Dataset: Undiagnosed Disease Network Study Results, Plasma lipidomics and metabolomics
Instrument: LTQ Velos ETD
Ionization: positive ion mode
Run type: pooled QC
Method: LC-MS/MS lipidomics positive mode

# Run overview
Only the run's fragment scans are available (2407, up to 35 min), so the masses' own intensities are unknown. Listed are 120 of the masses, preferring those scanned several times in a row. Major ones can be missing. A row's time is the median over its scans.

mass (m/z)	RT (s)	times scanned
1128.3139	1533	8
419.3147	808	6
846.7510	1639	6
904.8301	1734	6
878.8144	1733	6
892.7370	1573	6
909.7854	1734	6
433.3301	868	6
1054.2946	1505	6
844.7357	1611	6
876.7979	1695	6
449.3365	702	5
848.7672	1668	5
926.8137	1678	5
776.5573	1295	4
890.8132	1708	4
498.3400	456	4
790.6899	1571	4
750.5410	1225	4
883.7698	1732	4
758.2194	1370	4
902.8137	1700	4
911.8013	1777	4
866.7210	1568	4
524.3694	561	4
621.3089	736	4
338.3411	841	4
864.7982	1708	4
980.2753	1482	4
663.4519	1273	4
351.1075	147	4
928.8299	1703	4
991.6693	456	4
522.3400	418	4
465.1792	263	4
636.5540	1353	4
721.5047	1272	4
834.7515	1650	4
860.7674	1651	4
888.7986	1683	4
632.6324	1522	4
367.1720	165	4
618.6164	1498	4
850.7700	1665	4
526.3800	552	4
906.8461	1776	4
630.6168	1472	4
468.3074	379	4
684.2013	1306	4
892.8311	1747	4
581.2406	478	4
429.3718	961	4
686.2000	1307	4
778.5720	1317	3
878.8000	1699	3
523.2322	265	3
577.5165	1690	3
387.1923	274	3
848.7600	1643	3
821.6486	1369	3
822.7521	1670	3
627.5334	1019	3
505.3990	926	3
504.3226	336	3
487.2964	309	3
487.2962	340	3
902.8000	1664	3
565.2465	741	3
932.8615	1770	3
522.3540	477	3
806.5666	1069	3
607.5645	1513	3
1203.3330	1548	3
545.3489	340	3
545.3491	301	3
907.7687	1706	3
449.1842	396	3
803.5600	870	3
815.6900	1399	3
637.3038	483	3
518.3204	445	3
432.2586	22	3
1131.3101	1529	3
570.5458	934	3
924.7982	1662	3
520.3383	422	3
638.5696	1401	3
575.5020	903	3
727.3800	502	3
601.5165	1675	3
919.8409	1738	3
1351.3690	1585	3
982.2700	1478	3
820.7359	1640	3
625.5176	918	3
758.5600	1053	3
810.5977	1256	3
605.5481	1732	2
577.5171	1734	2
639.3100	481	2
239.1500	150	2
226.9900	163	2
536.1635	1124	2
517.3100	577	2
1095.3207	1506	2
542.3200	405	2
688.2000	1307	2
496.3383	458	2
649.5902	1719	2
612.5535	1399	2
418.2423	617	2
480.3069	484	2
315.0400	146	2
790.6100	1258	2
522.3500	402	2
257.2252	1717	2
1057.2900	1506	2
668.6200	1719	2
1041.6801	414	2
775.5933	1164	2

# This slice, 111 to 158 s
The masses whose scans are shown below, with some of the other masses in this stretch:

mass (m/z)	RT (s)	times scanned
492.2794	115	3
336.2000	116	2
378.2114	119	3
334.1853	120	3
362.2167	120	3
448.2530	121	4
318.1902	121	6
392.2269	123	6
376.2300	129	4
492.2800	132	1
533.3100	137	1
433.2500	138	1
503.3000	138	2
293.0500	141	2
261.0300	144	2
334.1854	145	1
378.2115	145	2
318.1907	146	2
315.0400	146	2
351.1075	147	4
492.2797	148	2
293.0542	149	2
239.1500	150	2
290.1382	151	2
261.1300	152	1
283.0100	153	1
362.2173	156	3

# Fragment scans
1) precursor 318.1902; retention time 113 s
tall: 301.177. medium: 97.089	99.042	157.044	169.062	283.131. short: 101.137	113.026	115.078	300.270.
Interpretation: Tentative composition C15H28NO6+. This scan alone may not settle the call. Some main peaks are unassigned, so the spectrum may be mixed.

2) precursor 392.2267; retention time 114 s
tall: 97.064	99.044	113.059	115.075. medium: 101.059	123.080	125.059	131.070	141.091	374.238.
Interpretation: Tentative composition C18H34NO8+. Confidence 0.64.
Assigned peaks:
141.091 = C8H13O2+
131.070 = C6H11O3+
125.059 = C7H9O2+
123.080 = C8H11O+
115.075 = C6H11O2+
113.059 = C6H9O2+
101.059 = C5H9O2+
99.044 = C5H7O2+
97.064 = C6H9O+

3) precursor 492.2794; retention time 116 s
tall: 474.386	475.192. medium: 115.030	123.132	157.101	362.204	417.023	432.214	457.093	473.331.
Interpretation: The ion is C23H42NO10+. This scan alone may not settle the call.

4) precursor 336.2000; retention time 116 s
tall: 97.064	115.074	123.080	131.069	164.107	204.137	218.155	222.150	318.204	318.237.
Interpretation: Tentative composition C15H30NO7+. This ion alone may not settle the call. Confidence 0.71.
Assigned peaks:
204.137 = C13H18NO+
164.107 = C10H14NO+
131.069 = C6H11O3+
123.080 = C8H11O+
115.074 = C6H11O2+
97.064 = C6H9O+

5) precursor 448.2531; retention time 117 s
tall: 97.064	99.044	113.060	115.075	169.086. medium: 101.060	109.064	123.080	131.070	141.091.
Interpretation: Tentative composition C21H38NO9+. Confidence 0.59.
Assigned peaks:
169.086 = C9H13O3+
141.091 = C8H13O2+
131.070 = C6H11O3+
123.080 = C8H11O+
115.075 = C6H11O2+
113.060 = C6H9O2+
109.064 = C7H9O+
101.060 = C5H9O2+
99.044 = C5H7O2+
97.064 = C6H9O+

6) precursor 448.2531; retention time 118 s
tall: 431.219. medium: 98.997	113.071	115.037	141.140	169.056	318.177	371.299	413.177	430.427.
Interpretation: Fragments with one fitting formula: 113.071 C5H9N2O+.

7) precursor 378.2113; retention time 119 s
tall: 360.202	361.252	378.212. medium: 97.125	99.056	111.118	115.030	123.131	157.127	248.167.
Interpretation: Losses from the precursor: H2O to 360.202. Fragments with one fitting formula: 99.056 C4H7N2O+.

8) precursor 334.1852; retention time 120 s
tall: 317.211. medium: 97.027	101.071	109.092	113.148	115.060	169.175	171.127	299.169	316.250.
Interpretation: Tentative composition C15H28NO7+. This spectrum alone may not be enough to confirm it. Some main peaks are unassigned, so the spectrum may be mixed.

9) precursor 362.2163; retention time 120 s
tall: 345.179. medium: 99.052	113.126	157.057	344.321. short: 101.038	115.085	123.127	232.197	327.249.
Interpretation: The ion is C17H32NO7+. This scan alone may not settle the call.

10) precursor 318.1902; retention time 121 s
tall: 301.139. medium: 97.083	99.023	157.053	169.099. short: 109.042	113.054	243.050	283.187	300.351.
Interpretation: The ion is C15H28NO6+. This scan alone may not settle the call. Some main peaks are unassigned, so the spectrum may be mixed.

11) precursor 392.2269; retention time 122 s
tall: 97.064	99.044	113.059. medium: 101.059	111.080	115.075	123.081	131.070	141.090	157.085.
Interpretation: Tentative composition C18H34NO8+. Confidence 0.64.
Assigned peaks:
157.085 = C8H13O3+
141.090 = C8H13O2+
131.070 = C6H11O3+
123.081 = C8H11O+
115.075 = C6H11O2+
113.059 = C6H9O2+
111.080 = C7H11O+
101.059 = C5H9O2+
99.044 = C5H7O2+
97.064 = C6H9O+

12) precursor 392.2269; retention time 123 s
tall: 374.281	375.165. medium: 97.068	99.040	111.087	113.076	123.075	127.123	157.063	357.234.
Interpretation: Tentative composition C18H34NO8+. This spectrum alone may not be enough to confirm it. Some main peaks are unassigned, so the spectrum may be mixed.

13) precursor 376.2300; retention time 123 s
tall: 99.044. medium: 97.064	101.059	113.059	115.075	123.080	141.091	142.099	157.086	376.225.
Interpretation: Candidate ion formulas, none certain: C16H35NNaO7+ 0.76. The first would be C16H35NO7 as [M+Na]+. Assuming C16H35NNaO7+: assigned product ions: 157.086 C8H13O3+, 141.091 C8H13O2+, 123.080 C8H11O+, 115.075 C6H11O2+, 113.059 C6H9O2+, 101.059 C5H9O2+, 99.044 C5H7O2+, 97.064 C6H9O+.

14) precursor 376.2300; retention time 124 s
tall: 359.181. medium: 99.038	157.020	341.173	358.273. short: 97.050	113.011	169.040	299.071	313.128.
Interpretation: Fragments with one fitting formula: 97.050 C3H5N4+.

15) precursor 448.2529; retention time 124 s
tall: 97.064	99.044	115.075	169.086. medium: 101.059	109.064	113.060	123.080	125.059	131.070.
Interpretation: Tentative composition C21H38NO9+. Confidence 0.59.
Assigned peaks:
169.086 = C9H13O3+
131.070 = C6H11O3+
125.059 = C7H9O2+
123.080 = C8H11O+
115.075 = C6H11O2+
113.060 = C6H9O2+
109.064 = C7H9O+
101.059 = C5H9O2+
99.044 = C5H7O2+
97.064 = C6H9O+

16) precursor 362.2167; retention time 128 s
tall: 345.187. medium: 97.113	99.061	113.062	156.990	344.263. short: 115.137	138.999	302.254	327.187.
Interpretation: The ion is C17H32NO7+. This scan alone may not settle the call.

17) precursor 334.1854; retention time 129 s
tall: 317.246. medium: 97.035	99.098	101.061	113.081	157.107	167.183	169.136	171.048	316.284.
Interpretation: The ion is C15H28NO7+. This scan alone may not settle the call. Some main peaks are unassigned, so the spectrum may be mixed.

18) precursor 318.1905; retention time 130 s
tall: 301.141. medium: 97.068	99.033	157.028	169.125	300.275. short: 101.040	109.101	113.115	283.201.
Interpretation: The ion is C15H28NO6+. This scan alone may not settle the call. Some main peaks are unassigned, so the spectrum may be mixed.

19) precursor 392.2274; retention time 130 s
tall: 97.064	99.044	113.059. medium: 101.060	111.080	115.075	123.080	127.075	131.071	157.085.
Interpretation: Tentative composition C18H34NO8+. Confidence 0.64.
Assigned peaks:
157.085 = C8H13O3+
131.071 = C6H11O3+
127.075 = C7H11O2+
123.080 = C8H11O+
115.075 = C6H11O2+
113.059 = C6H9O2+
111.080 = C7H11O+
101.060 = C5H9O2+
99.044 = C5H7O2+
97.064 = C6H9O+

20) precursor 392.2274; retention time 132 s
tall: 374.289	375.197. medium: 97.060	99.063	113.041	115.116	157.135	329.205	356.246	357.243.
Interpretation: Tentative composition C18H34NO8+. This scan alone may not settle the call.

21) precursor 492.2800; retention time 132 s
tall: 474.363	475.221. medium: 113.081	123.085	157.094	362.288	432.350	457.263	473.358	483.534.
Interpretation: Tentative composition C23H42NO10+. This scan alone may not settle the call.

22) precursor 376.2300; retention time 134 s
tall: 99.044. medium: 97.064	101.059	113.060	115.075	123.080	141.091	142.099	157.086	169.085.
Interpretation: Candidate ion formulas, none certain: C16H35NNaO7+ 0.72. The first would be C16H35NO7 as [M+Na]+. Assuming C16H35NNaO7+: peaks explained: 169.085 C9H13O3+, 157.086 C8H13O3+, 141.091 C8H13O2+, 123.080 C8H11O+, 115.075 C6H11O2+, 113.060 C6H9O2+, 101.059 C5H9O2+, 99.044 C5H7O2+, 97.064 C6H9O+.

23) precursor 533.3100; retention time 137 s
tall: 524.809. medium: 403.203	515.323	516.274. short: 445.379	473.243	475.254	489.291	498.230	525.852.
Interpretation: Tentative composition C28H46NaO8+. This scan alone may not settle the call. Some main peaks are unassigned, so the spectrum may be mixed.

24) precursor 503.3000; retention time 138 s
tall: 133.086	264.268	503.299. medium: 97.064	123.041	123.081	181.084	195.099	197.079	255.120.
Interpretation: Fragments with one fitting formula: 133.086 C6H13O3+, 97.064 C6H9O+. Often a marker: 133.086 (polyethylene glycol unit); isomers are possible.

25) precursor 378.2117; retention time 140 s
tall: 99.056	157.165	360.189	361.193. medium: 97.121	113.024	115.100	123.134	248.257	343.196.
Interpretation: No annotation.

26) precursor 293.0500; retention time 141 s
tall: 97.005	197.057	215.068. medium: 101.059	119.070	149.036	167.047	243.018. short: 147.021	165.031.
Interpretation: Fragments with one fitting formula: 119.070 C5H11O3+, 101.059 C5H9O2+.

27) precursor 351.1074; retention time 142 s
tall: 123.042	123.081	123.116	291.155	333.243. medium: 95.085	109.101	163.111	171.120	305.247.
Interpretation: Fragments with one fitting formula: 123.116 C9H15+, 123.081 C8H11O+, 109.101 C8H13+, 95.085 C7H11+.

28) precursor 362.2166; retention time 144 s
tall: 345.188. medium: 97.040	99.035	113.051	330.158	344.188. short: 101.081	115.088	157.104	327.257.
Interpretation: The ion is C17H32NO7+. This scan alone may not settle the call.

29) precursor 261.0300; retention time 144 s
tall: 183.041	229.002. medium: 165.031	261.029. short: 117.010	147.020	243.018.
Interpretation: Reads as metal adduct ion. Confidence 0.72.

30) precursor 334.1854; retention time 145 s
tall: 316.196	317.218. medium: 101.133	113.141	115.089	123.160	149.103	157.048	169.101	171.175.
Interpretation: The ion is C15H28NO7+. This scan alone may not settle the call.

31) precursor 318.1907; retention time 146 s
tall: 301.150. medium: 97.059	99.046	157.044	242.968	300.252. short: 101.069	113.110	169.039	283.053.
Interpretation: The ion is C15H28NO6+. This scan alone may not settle the call.

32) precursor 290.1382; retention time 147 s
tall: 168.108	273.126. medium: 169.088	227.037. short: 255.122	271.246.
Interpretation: The ion is C16H20NO4+. This scan alone may not settle the call.

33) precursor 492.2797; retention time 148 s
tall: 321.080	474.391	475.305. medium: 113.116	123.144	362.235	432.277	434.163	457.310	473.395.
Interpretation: The ion is C23H42NO10+. This scan alone may not settle the call.

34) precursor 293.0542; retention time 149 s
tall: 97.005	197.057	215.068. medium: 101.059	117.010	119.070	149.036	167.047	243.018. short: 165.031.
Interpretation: Reads as inorganic or metal-containing ion. This scan alone may not settle the call. Confidence 0.78.

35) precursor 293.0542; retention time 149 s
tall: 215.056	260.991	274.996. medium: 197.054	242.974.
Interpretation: Reads as inorganic or metal-containing ion. This scan alone may not settle the call. Confidence 0.76.

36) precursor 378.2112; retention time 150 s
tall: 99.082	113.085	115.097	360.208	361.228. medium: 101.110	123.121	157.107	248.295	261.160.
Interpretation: Fragments with one fitting formula: 115.097 C4H11N4+.

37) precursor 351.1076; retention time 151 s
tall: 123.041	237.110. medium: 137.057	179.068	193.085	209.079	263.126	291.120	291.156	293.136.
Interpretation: Unassigned.

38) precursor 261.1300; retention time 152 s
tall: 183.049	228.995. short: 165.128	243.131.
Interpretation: Tentative composition C10H22NaO6+. This ion alone may not settle the call. Some main peaks are unassigned, so the spectrum may be mixed.

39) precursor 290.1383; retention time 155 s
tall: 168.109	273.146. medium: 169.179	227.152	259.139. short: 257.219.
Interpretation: Tentative composition C16H20NO4+. This scan alone may not settle the call.

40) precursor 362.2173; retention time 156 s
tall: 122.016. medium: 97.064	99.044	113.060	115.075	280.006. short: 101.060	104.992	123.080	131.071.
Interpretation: C17H32NO7+; most likely C17H28O7 as [M+NH4]+. No structure assigned. This scan alone may not settle the call. Confidence 0.75.
Assigned peaks:
131.071 = C6H11O3+
123.080 = C8H11O+
115.075 = C6H11O2+
113.060 = C6H9O2+
101.060 = C5H9O2+
99.044 = C5H7O2+
97.064 = C6H9O+

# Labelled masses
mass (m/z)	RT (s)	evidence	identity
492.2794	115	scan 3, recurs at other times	probably C23H42NO10+ (perhaps background, or a peak's tail)
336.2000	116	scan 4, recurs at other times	tentatively C15H30NO7+ (perhaps background, or a peak's tail)
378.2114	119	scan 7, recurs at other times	not assigned (perhaps background, or a peak's tail)
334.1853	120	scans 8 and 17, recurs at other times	tentatively C15H28NO7+ (the spectrum may be mixed) (perhaps background, or a peak's tail)
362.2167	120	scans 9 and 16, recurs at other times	probably C17H32NO7+ (perhaps background, or a peak's tail)
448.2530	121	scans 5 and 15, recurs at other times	tentatively C21H38NO9+ (perhaps background, or a peak's tail)
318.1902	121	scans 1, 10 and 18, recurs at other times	tentatively C15H28NO6+ (the spectrum may be mixed) (perhaps background, or a peak's tail)
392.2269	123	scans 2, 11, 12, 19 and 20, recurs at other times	tentatively C18H34NO8+ (perhaps background, or a peak's tail)
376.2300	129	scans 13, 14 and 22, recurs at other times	not assigned (perhaps background, or a peak's tail)
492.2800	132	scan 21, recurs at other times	tentatively C23H42NO10+ (perhaps background, or a peak's tail)
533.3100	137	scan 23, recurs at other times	tentatively C28H46NaO8+ (the spectrum may be mixed) (perhaps background, or a peak's tail)
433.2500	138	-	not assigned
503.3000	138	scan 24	not assigned
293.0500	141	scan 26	not assigned
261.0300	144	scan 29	probably a metal adduct ion
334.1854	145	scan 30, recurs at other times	probably C15H28NO7+ (perhaps background, or a peak's tail)
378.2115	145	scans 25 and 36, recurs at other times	not assigned (perhaps background, or a peak's tail)
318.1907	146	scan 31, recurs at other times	probably C15H28NO6+ (perhaps background, or a peak's tail)
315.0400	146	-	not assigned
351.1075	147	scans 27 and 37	not assigned
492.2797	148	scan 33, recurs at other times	probably C23H42NO10+ (perhaps background, or a peak's tail)
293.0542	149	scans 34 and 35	probably an inorganic or metal-containing ion
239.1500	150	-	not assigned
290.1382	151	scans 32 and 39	probably C16H20NO4+
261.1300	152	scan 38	tentatively C10H22NaO6+ (the spectrum may be mixed)
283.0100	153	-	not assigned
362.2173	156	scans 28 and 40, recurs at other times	probably C17H28O7 [M+NH4]+ (perhaps background, or a peak's tail)